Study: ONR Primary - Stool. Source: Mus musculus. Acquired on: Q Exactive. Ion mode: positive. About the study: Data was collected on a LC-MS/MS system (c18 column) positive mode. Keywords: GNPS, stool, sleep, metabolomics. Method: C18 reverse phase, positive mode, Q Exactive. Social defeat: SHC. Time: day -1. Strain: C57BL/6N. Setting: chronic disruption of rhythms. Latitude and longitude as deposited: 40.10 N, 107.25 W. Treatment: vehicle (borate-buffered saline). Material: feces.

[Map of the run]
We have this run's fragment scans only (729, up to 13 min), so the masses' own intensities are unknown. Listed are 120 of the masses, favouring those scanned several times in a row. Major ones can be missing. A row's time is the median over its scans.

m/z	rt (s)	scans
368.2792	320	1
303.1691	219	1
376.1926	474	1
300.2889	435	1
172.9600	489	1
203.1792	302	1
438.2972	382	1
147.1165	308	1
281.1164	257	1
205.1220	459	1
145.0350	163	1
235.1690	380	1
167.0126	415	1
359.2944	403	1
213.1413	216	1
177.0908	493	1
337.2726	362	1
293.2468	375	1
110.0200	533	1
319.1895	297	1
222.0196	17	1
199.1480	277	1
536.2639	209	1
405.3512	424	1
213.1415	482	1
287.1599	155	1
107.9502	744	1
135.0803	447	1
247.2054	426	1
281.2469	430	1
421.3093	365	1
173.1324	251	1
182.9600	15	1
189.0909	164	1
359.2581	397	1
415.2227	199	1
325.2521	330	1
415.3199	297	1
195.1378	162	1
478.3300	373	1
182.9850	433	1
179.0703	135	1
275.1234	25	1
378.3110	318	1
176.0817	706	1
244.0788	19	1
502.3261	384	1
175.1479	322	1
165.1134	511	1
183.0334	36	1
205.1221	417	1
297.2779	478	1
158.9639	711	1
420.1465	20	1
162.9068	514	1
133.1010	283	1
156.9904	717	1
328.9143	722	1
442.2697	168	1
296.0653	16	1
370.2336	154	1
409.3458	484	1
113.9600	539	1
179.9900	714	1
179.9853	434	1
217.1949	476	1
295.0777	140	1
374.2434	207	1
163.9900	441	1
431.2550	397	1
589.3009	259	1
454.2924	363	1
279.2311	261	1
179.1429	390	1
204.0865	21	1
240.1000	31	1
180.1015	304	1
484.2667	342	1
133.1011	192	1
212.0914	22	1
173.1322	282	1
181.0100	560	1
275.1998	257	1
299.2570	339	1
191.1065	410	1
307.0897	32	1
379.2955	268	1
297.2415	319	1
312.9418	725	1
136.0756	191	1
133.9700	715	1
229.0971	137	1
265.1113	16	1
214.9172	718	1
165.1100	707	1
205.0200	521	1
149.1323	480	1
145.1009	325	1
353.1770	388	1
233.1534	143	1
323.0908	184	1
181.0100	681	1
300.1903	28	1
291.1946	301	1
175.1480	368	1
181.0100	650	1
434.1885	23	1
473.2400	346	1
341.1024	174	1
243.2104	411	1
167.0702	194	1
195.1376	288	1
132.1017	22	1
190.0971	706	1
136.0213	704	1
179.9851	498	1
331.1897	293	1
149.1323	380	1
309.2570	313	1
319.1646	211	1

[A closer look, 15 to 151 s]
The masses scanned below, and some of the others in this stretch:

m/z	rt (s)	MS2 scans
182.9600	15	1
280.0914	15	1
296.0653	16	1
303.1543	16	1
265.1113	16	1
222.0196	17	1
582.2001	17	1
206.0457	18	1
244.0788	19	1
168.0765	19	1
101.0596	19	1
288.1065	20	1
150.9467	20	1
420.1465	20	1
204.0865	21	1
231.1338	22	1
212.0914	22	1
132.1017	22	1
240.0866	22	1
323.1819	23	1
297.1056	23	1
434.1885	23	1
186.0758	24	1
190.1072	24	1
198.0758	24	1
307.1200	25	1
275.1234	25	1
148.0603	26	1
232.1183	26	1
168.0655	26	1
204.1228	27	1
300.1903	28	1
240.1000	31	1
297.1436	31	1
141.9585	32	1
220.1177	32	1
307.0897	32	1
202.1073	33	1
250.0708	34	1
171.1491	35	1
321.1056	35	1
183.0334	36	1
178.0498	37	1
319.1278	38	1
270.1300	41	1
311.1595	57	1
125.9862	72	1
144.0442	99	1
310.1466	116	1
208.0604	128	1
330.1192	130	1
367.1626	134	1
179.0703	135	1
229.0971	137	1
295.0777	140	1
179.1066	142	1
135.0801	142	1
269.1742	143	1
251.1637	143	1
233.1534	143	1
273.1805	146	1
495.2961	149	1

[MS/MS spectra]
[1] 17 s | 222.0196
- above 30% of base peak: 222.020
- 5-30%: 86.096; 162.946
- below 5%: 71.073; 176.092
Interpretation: Tentatively choline sulfate, C[N+](C)(C)CCOS(=O)(=O)[O-] (C5H13NO4S, [M+K]+). This scan alone may not settle the call.
Candidates for C5H13NO4S [M+K]+, with the chance of each:
  0.70 choline sulfate, C[N+](C)(C)CCOS(=O)(=O)[O-]
  0.30 other
Peak formulas, by exact mass:
  222.020 = C5H13KNO4S+ (precursor)
  162.946 = C2H4KO4S+ loss of C3H9N
  86.096 = C5H12N+

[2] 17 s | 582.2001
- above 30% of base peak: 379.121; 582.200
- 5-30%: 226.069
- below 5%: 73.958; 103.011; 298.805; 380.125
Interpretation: [M+Na]+ of C21H37NO16; a weak lead is COC1OC(CO)C(O)C(OC2OC(CO)C(O)C(O)C2OC2OC(CO)C(O)C(O)C2NC(C)=O)C1O or something close to it. Class: Organooxygen compounds.
Peak formulas, by exact mass:
  582.200 = C21H37NNaO16+ (precursor)
  379.121 = C13H24NaO11+
  226.069 = C8H13NNaO5+

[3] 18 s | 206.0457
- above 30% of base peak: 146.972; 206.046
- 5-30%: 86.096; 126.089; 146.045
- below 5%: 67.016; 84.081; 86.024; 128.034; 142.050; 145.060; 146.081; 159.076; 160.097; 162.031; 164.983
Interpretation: Elutes with scan 1, and together they fit one molecule, C5H13NO4S, as [M+K]+ there and [M+Na]+ here. [M+Na]+ of C5H13NO4S, probably choline sulfate, C[N+](C)(C)CCOS(=O)(=O)[O-].
Candidates for C5H13NO4S [M+Na]+, with the chance of each:
  0.79 choline sulfate, C[N+](C)(C)CCOS(=O)(=O)[O-]
  0.21 other
Peak formulas, by exact mass:
  206.046 = C5H13NNaO4S+ (precursor)
  146.972 = C2H4NaO4S+ loss of C3H9N
  126.089 = C5H13NNaO+ (*OCC[N+](C)(C)C)
  86.096 = C5H12N+

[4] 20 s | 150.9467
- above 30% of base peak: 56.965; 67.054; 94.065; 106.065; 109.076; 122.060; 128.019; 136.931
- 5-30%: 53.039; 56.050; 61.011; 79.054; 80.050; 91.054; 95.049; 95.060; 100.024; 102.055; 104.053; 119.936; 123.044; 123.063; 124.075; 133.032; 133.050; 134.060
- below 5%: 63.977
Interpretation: No formula scored well. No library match.

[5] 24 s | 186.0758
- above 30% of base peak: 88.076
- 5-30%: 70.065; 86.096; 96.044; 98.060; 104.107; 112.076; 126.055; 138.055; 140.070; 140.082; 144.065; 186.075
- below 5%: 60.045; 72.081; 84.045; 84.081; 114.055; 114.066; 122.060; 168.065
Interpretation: The ion is C8H12NO4+. This scan alone may not settle the call.
Peak formulas, by exact mass:
  186.075 = C8H12NO4+ (precursor)
  144.065 = C6H10NO3+ loss of C2H2O
  140.070 = C7H10NO2+ loss of CH2O2
  138.055 = C7H8NO2+ loss of CH4O2
  126.055 = C6H8NO2+ loss of C2H4O2
  112.076 = C6H10NO+ loss of C2H2O3
  98.060 = C5H8NO+ loss of C3H4O3
  96.044 = C5H6NO+ loss of C3H6O3
  88.076 = C4H10NO+ loss of C4H2O3
  86.096 = C5H12N+ loss of C3O4
  70.065 = C4H8N+

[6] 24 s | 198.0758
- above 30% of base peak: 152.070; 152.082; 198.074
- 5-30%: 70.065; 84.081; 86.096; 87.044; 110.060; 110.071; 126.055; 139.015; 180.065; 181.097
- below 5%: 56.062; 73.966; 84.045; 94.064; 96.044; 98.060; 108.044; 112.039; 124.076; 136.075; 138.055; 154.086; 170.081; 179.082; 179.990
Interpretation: Precursor loses H2O to 180.065, CH2O2 to 152.070, C2H4O2 to 138.055. By mass alone: 170.081 C8H12NO3+, 152.082 C7H10N3O+, 152.070 C8H10NO2+, 138.055 C7H8NO2+, 136.075 C8H10NO+, 126.055 C6H8NO2+, 124.076 C7H10NO+, 112.039 C5H6NO2+, 110.060 C6H8NO+, 108.044 C6H6NO+, 98.060 C5H8NO+, 96.044 C5H6NO+, 87.044 C4H7O2+, 84.081 C5H10N+, 84.045 C4H6NO+, 70.065 C4H8N+. Commonly read as 84.081 (lysine or pipecolate immonium), 70.065 (proline immonium), though other structures fit. No formula scored well. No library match.

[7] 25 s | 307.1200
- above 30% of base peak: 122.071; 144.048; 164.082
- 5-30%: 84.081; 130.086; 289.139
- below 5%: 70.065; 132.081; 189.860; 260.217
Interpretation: By mass alone: 122.071 C6H8N3+, 84.081 C5H10N+. Commonly read as 84.081 (lysine or pipecolate immonium), though other structures fit. No formula scored well. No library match.

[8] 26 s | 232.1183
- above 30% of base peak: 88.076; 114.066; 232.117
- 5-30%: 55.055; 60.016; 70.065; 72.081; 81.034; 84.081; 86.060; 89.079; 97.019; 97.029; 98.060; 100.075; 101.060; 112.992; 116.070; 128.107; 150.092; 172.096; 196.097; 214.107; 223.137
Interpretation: The ion is C10H18NO5+. This scan alone may not settle the call.
Peak formulas, by exact mass:
  232.117 = C10H18NO5+ (precursor)
  214.107 = C10H16NO4+ loss of H2O
  196.097 = C10H14NO3+ loss of 2 H2O
  172.096 = C8H14NO3+ loss of C2H4O2
  150.092 = C9H12NO+
  128.107 = C7H14NO+
  116.070 = C5H10NO2+
  101.060 = C5H9O2+
  100.075 = C5H10NO+
  98.060 = C5H8NO+
  97.029 = C5H5O2+
  88.076 = C4H10NO+
  86.060 = C4H8NO+
  84.081 = C5H10N+
  81.034 = C5H5O+
  72.081 = C4H10N+
  70.065 = C4H8N+
  55.055 = C4H7+

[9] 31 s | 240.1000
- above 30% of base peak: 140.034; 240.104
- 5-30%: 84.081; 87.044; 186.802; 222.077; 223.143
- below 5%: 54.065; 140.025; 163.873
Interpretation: By mass alone: 87.044 C4H7O2+, 84.081 C5H10N+. Commonly read as 84.081 (lysine or pipecolate immonium), though other structures fit. No formula scored well. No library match.

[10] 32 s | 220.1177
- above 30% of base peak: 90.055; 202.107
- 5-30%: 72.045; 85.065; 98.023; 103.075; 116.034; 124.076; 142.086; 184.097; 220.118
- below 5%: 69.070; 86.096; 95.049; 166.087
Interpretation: [M+H]+, C9H17NO5, CC(C)(CO)C(O)C(=O)NCCC(=O)O, pantothenic acid [level 2].
Peak formulas, by exact mass:
  220.118 = C9H18NO5+ (precursor)
  202.107 = C9H16NO4+ loss of H2O
  184.097 = C9H14NO3+ loss of 2 H2O
  166.087 = C9H12NO2+ loss of 3 H2O
  142.086 = C7H12NO2+ loss of C2H6O3
  124.076 = C7H10NO+
  116.034 = C4H6NO3+ (*C(=O)NCCC(=O)O)
  103.075 = C5H11O2+ (*C(O)C(C)(C)CO)
  98.023 = C4H4NO2+
  95.049 = C6H7O+
  90.055 = C3H8NO2+
  86.096 = C5H12N+
  85.065 = C5H9O+
  72.045 = C3H6NO+
  69.070 = C5H9+

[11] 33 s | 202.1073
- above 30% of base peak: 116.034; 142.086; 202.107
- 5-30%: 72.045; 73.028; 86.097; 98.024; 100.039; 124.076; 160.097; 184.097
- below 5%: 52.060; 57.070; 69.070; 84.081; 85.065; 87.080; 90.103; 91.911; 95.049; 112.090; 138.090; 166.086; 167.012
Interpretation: Appears at about the same time as scan 10, and the two masses fit one molecule, C9H17NO5, as [M+H]+ there and [M+H-H2O]+ here. The ion is then C9H16NO4+.
Peak formulas, by exact mass:
  202.107 = C9H16NO4+ (precursor)
  184.097 = C9H14NO3+ loss of H2O
  166.086 = C9H12NO2+ loss of 2 H2O
  160.097 = C7H14NO3+ loss of C2H2O
  142.086 = C7H12NO2+ loss of C2H4O2
  138.090 = C8H12NO+ loss of CH2O2 + H2O
  124.076 = C7H10NO+ loss of C2H6O3
  116.034 = C4H6NO3+ loss of C5H10O
  100.039 = C4H6NO2+
  98.024 = C4H4NO2+
  95.049 = C6H7O+
  87.080 = C5H11O+
  86.097 = C5H12N+
  85.065 = C5H9O+
  84.081 = C5H10N+
  73.028 = C3H5O2+
  72.045 = C3H6NO+
  69.070 = C5H9+
  57.070 = C4H9+

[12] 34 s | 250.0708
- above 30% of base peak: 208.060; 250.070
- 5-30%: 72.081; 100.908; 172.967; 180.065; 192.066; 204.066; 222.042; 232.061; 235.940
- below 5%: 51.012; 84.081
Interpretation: C12H12NO5+; most likely C12H11NO5 as [M+H]+. No structure assigned.
Peak formulas, by exact mass:
  250.070 = C12H12NO5+ (precursor)
  232.061 = C12H10NO4+ loss of H2O
  208.060 = C10H10NO4+ loss of C2H2O
  204.066 = C11H10NO3+ loss of CH2O2
  192.066 = C10H10NO3+ loss of C2H2O2
  180.065 = C9H10NO3+ loss of C3H2O2

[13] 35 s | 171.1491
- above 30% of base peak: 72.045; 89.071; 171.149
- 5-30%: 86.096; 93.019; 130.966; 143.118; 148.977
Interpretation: C9H19N2O+; most likely C9H18N2O as [M+H]+. No structure assigned.
Candidates for C9H18N2O [M+H]+, with the chance of each:
  0.26 3-Cyclohexyl-1,1-dimethylurea, CN(C)C(=O)NC1CCCCC1
  0.74 other
Peak formulas, by exact mass:
  171.149 = C9H19N2O+ (precursor)
  143.118 = C7H15N2O+ loss of C2H4
  89.071 = C3H9N2O+ loss of C6H10
  86.096 = C5H12N+ loss of C4H7NO
  72.045 = C3H6NO+ loss of C6H13N

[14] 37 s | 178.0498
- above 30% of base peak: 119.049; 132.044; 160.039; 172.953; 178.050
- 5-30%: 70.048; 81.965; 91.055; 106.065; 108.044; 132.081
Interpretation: The ion is C9H8NO3+.
Peak formulas, by exact mass:
  178.050 = C9H8NO3+ (precursor)
  160.039 = C9H6NO2+ loss of H2O
  132.044 = C8H6NO+ loss of CH2O2
  119.049 = C8H7O+ loss of CHNO2
  108.044 = C6H6NO+ loss of C3H2O2
  106.065 = C7H8N+ loss of C2O3
  91.055 = C7H7+ loss of C2HNO3

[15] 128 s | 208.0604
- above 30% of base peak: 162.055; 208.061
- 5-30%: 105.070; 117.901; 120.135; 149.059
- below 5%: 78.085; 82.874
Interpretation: C10H10NO4+; most likely C10H9NO4 as [M+H]+. No structure assigned.
Peak formulas, by exact mass:
  208.061 = C10H10NO4+ (precursor)
  162.055 = C9H8NO2+ loss of CH2O2
  149.059 = C9H9O2+ loss of CHNO2
  105.070 = C8H9+

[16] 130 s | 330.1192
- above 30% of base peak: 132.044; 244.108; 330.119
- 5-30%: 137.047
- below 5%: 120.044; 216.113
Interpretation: Level 4: C15H15N5O4 | [M+H]+.
Peak formulas, by exact mass:
  330.119 = C15H16N5O4+ (precursor)
  244.108 = C13H14N3O2+ loss of C2H2N2O2
  216.113 = C12H14N3O+
  137.047 = C7H7NO2+•
  132.044 = C8H6NO+

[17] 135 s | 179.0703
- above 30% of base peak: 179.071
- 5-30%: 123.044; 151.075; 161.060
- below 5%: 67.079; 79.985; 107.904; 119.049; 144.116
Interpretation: C10H11O3+; most likely C10H10O3 as [M+H]+. No structure assigned.
Candidates for C10H10O3 [M+H]+, with the chance of each:
  0.17 5,6-dihydroxy-2-methyl-2,3-dihydroinden-1-one, CC1Cc2cc(O)c(O)cc2C1=O
  0.04 3-(3,4-dihydroxyphenyl)-2-methylprop-2-enal, CC(C=O)=Cc1ccc(O)c(O)c1
  0.03 6,7-dihydroxy-3,4-dihydro-2H-naphthalen-1-one, O=C1CCCc2cc(O)c(O)cc21
  0.76 other
Peak formulas, by exact mass:
  179.071 = C10H11O3+ (precursor)
  161.060 = C10H9O2+ loss of H2O
  151.075 = C9H11O2+ loss of CO
  123.044 = C7H7O2+ loss of C3H4O
  119.049 = C8H7O+ loss of C2H4O2

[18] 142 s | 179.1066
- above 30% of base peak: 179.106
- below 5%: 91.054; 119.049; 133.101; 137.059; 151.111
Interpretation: C11H15O2+; most likely C11H14O2 as [M+H]+. No structure assigned.
Candidates for C11H14O2 [M+H]+, with the chance of each:
  0.06 Nocapyrone F, CCC=C(C)c1ccc(C)c(=O)o1
  0.05 Propyl phenylacetate, CCCOC(=O)Cc1ccccc1
  0.89 other
Peak formulas, by exact mass:
  179.106 = C11H15O2+ (precursor)
  151.111 = C10H15O+ loss of CO
  133.101 = C10H13+ loss of CH2O2
  119.049 = C8H7O+ loss of C3H8O
  91.054 = C7H7+ loss of C4H8O2

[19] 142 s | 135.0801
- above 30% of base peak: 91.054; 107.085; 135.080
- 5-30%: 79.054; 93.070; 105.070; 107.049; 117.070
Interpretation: The ion is C9H11O+.
Peak formulas, by exact mass:
  135.080 = C9H11O+ (precursor)
  117.070 = C9H9+ loss of H2O
  107.085 = C8H11+ loss of CO
  107.049 = C7H7O+ loss of C2H4
  105.070 = C8H9+ loss of CH2O
  93.070 = C7H9+ loss of C2H2O
  91.054 = C7H7+ loss of C2H4O
  79.054 = C6H7+ loss of C3H4O

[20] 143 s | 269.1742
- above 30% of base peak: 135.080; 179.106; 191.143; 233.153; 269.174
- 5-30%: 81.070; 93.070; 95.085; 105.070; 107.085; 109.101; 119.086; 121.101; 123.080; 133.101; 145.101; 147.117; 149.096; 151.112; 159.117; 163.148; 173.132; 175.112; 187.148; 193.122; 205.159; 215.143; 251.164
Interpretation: C15H25O4+; most likely C15H24O4 as [M+H]+. No structure assigned.
Candidates for C15H24O4 [M+H]+, with the chance of each:
  0.10 Deoxydihydro-artemisinin, CC1CCC2C(C)C(O)OC3OC4(C)CCC1C32O4
  0.03 CC1CCC2C(C)COC3OC4(C)CCC1C32OO4
  0.87 other
Peak formulas, by exact mass:
  269.174 = C15H25O4+ (precursor)
  251.164 = C15H23O3+ loss of H2O
  233.153 = C15H21O2+ loss of 2 H2O
  215.143 = C15H19O+ loss of 3 H2O
  205.159 = C14H21O+ loss of CH2O2 + H2O
  193.122 = C12H17O2+ loss of C3H8O2
  191.143 = C13H19O+ loss of C2H6O3
  187.148 = C14H19+
  179.106 = C11H15O2+ loss of C4H10O2
  175.112 = C12H15O+
  173.132 = C13H17+
  163.148 = C12H19+
  159.117 = C12H15+
  151.112 = C10H15O+
  149.096 = C10H13O+
  147.117 = C11H15+
  145.101 = C11H13+
  135.080 = C9H11O+
  133.101 = C10H13+
  123.080 = C8H11O+
  121.101 = C9H13+
  119.086 = C9H11+
  109.101 = C8H13+
  107.085 = C8H11+
  105.070 = C8H9+
  95.085 = C7H11+
  93.070 = C7H9+
  81.070 = C6H9+

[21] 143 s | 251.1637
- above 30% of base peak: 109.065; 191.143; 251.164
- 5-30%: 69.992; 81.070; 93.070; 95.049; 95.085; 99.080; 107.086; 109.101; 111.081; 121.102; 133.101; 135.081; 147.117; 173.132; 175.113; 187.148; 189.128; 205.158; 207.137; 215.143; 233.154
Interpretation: Comes out with scan 20, and the two masses fit one molecule, C15H24O4, as [M+H]+ there and [M+H-H2O]+ here. The ion is then C15H23O3+.
Peak formulas, by exact mass:
  251.164 = C15H23O3+ (precursor)
  233.154 = C15H21O2+ loss of H2O
  215.143 = C15H19O+ loss of 2 H2O
  207.137 = C13H19O2+ loss of C2H4O
  205.158 = C14H21O+ loss of CH2O2
  191.143 = C13H19O+ loss of C2H4O2
  189.128 = C13H17O+ loss of C2H6O2
  187.148 = C14H19+ loss of CH2O2 + H2O
  175.113 = C12H15O+ loss of C3H8O2
  173.132 = C13H17+ loss of C2H6O3
  147.117 = C11H15+
  135.081 = C9H11O+
  133.101 = C10H13+
  121.102 = C9H13+
  111.081 = C7H11O+
  109.101 = C8H13+
  109.065 = C7H9O+
  107.086 = C8H11+
  99.080 = C6H11O+
  95.085 = C7H11+
  95.049 = C6H7O+
  93.070 = C7H9+
  81.070 = C6H9+

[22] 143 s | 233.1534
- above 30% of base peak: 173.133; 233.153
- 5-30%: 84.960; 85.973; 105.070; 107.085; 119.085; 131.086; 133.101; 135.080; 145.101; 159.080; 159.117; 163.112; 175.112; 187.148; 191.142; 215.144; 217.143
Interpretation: Elutes with scan 20, and the two masses fit one molecule, C15H24O4, as [M+H]+ there and [M+H-2H2O]+ here. The ion is then C15H21O2+.
Peak formulas, by exact mass:
  233.153 = C15H21O2+ (precursor)
  215.144 = C15H19O+ loss of H2O
  187.148 = C14H19+ loss of CH2O2
  175.112 = C12H15O+ loss of C3H6O
  173.133 = C13H17+ loss of C2H4O2
  163.112 = C11H15O+ loss of C4H6O
  159.117 = C12H15+ loss of C3H6O2
  159.080 = C11H11O+ loss of C4H10O
  145.101 = C11H13+ loss of C4H8O2
  135.080 = C9H11O+ loss of C6H10O
  133.101 = C10H13+
  131.086 = C10H11+
  119.085 = C9H11+
  107.085 = C8H11+
  105.070 = C8H9+

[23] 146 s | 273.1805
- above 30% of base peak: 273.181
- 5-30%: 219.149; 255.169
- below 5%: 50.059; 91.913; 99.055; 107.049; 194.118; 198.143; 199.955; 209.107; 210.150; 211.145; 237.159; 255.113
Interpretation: The ion is C13H25N2O4+.
Peak formulas, by exact mass:
  273.181 = C13H25N2O4+ (precursor)
  255.169 = C13H23N2O3+ loss of H2O
  237.159 = C13H21N2O2+ loss of 2 H2O
  219.149 = C13H19N2O+ loss of 3 H2O
  210.150 = C12H20NO2+ loss of CH5NO2
  194.118 = C11H16NO2+
  107.049 = C7H7O+
  99.055 = C4H7N2O+

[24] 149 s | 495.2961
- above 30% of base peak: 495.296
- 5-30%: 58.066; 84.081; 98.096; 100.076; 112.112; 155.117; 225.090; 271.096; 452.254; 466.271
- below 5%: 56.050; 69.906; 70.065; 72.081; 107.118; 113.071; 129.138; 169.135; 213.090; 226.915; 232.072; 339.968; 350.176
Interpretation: C28H39N4O4+; most likely C28H38N4O4 as [M+H]+. No structure assigned.
Candidates for C28H38N4O4 [M+H]+, with the chance of each:
  0.17 O=C1CC2NCCCNCCCCN(CCCN1)C(=O)CCc1ccc(O)c(c1)Oc1ccc2cc1 (in silico)
  0.03 O=C1CC2NCCCNCCCCN(CCCN1)C(=O)C(Cc1ccc(O)cc1)c1cc2ccc1O (in silico)
  0.80 other
Peak formulas, by exact mass:
  495.296 = C28H39N4O4+ (precursor)
  466.271 = C27H36N3O4+ loss of CH3N
  452.254 = C26H34N3O4+ loss of C2H5N
  350.176 = C22H24NO3+
  271.096 = C16H15O4+
  232.072 = C11H10N3O3+
  225.090 = C15H13O2+
  155.117 = C8H15N2O+
  129.138 = C7H17N2+
  113.071 = C5H9N2O+
  112.112 = C7H14N+
  100.076 = C5H10NO+
  98.096 = C6H12N+
  84.081 = C5H10N+
  72.081 = C4H10N+
  70.065 = C4H8N+
  58.066 = C3H8N+
  56.050 = C3H6N+

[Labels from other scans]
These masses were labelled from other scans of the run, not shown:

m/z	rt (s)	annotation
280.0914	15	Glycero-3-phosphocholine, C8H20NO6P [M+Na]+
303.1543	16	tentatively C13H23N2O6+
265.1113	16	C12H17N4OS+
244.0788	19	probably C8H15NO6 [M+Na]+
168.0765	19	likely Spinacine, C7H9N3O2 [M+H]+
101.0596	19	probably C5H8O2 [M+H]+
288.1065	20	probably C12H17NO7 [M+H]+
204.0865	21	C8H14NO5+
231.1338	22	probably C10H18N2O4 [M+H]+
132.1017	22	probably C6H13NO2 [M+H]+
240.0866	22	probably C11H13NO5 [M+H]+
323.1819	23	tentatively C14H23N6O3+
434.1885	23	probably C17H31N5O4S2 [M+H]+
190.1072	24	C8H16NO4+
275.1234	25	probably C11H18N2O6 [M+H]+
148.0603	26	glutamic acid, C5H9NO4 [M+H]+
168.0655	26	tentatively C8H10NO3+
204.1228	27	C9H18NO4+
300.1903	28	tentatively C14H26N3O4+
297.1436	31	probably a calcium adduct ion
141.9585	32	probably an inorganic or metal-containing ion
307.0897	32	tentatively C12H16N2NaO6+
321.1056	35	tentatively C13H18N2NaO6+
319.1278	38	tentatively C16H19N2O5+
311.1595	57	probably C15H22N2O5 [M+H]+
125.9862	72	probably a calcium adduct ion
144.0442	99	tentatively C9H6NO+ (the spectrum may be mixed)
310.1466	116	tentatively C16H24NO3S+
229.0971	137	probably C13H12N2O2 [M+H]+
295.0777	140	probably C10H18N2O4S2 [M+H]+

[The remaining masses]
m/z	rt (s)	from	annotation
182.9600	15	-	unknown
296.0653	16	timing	probably [M+K]+ of the molecule that gives 280.0914 (Glycero-3-phosphocholine)
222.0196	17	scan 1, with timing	probably [M+K]+ of the molecule that gives 206.0457 (likely choline sulfate)
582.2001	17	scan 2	tentatively COC1OC(CO)C(O)C(OC2OC(CO)C(O)C(O)C2OC2OC(CO)C(O)C(O)C2NC(C)=O)C1O or an isomer, C21H37NO16 [M+Na]+
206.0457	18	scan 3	likely choline sulfate, C5H13NO4S [M+Na]+
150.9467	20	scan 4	unknown
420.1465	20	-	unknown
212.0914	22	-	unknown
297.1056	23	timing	probably [M+Na]+ of the molecule that gives 275.1234 (C11H18N2O6)
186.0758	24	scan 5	probably C8H12NO4+
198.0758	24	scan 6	unknown
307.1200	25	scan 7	unknown
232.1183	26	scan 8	probably C10H18NO5+
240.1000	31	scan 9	unknown
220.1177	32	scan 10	putatively pantothenic acid, C9H17NO5 [M+H]+
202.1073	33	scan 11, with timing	probably [M+H-H2O]+ of the molecule that gives 220.1177 (putatively pantothenic acid)
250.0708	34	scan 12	probably C12H11NO5 [M+H]+
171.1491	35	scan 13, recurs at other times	probably C9H18N2O [M+H]+ (perhaps background, or a peak's tail)
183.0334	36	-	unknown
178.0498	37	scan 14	C9H8NO3+
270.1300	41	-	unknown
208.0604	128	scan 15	probably C10H9NO4 [M+H]+
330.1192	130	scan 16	probably C15H15N5O4 [M+H]+
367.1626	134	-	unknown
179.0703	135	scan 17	probably C10H10O3 [M+H]+
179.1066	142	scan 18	probably C11H14O2 [M+H]+
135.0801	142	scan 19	C9H11O+
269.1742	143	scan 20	probably C15H24O4 [M+H]+
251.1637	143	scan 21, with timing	probably [M+H-H2O]+ of the molecule that gives 269.1742 (C15H24O4)
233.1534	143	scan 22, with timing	probably [M+H-2H2O]+ of the molecule that gives 269.1742 (C15H24O4)
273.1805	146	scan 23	C13H25N2O4+
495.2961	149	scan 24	probably C28H38N4O4 [M+H]+

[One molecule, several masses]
- At 15 s, 2 masses probably come from one molecule, Glycero-3-phosphocholine (C8H20NO6P): 280.0914 [M+Na]+ and 296.0653 [M+K]+.
- At 18 s, 2 masses probably come from one molecule, likely choline sulfate (C5H13NO4S): 206.0457 [M+Na]+ and 222.0196 [M+K]+.
- At 25 s, 2 masses probably come from one molecule, C11H18N2O6: 275.1234 [M+H]+ and 297.1056 [M+Na]+.
- At 32 s, 2 masses probably come from one molecule, putatively pantothenic acid (C9H17NO5): 220.1177 [M+H]+ and 202.1073 [M+H-H2O]+.
- At 143 s, 3 masses probably come from one molecule, C15H24O4: 269.1742 [M+H]+, 251.1637 [M+H-H2O]+ and 233.1534 [M+H-2H2O]+.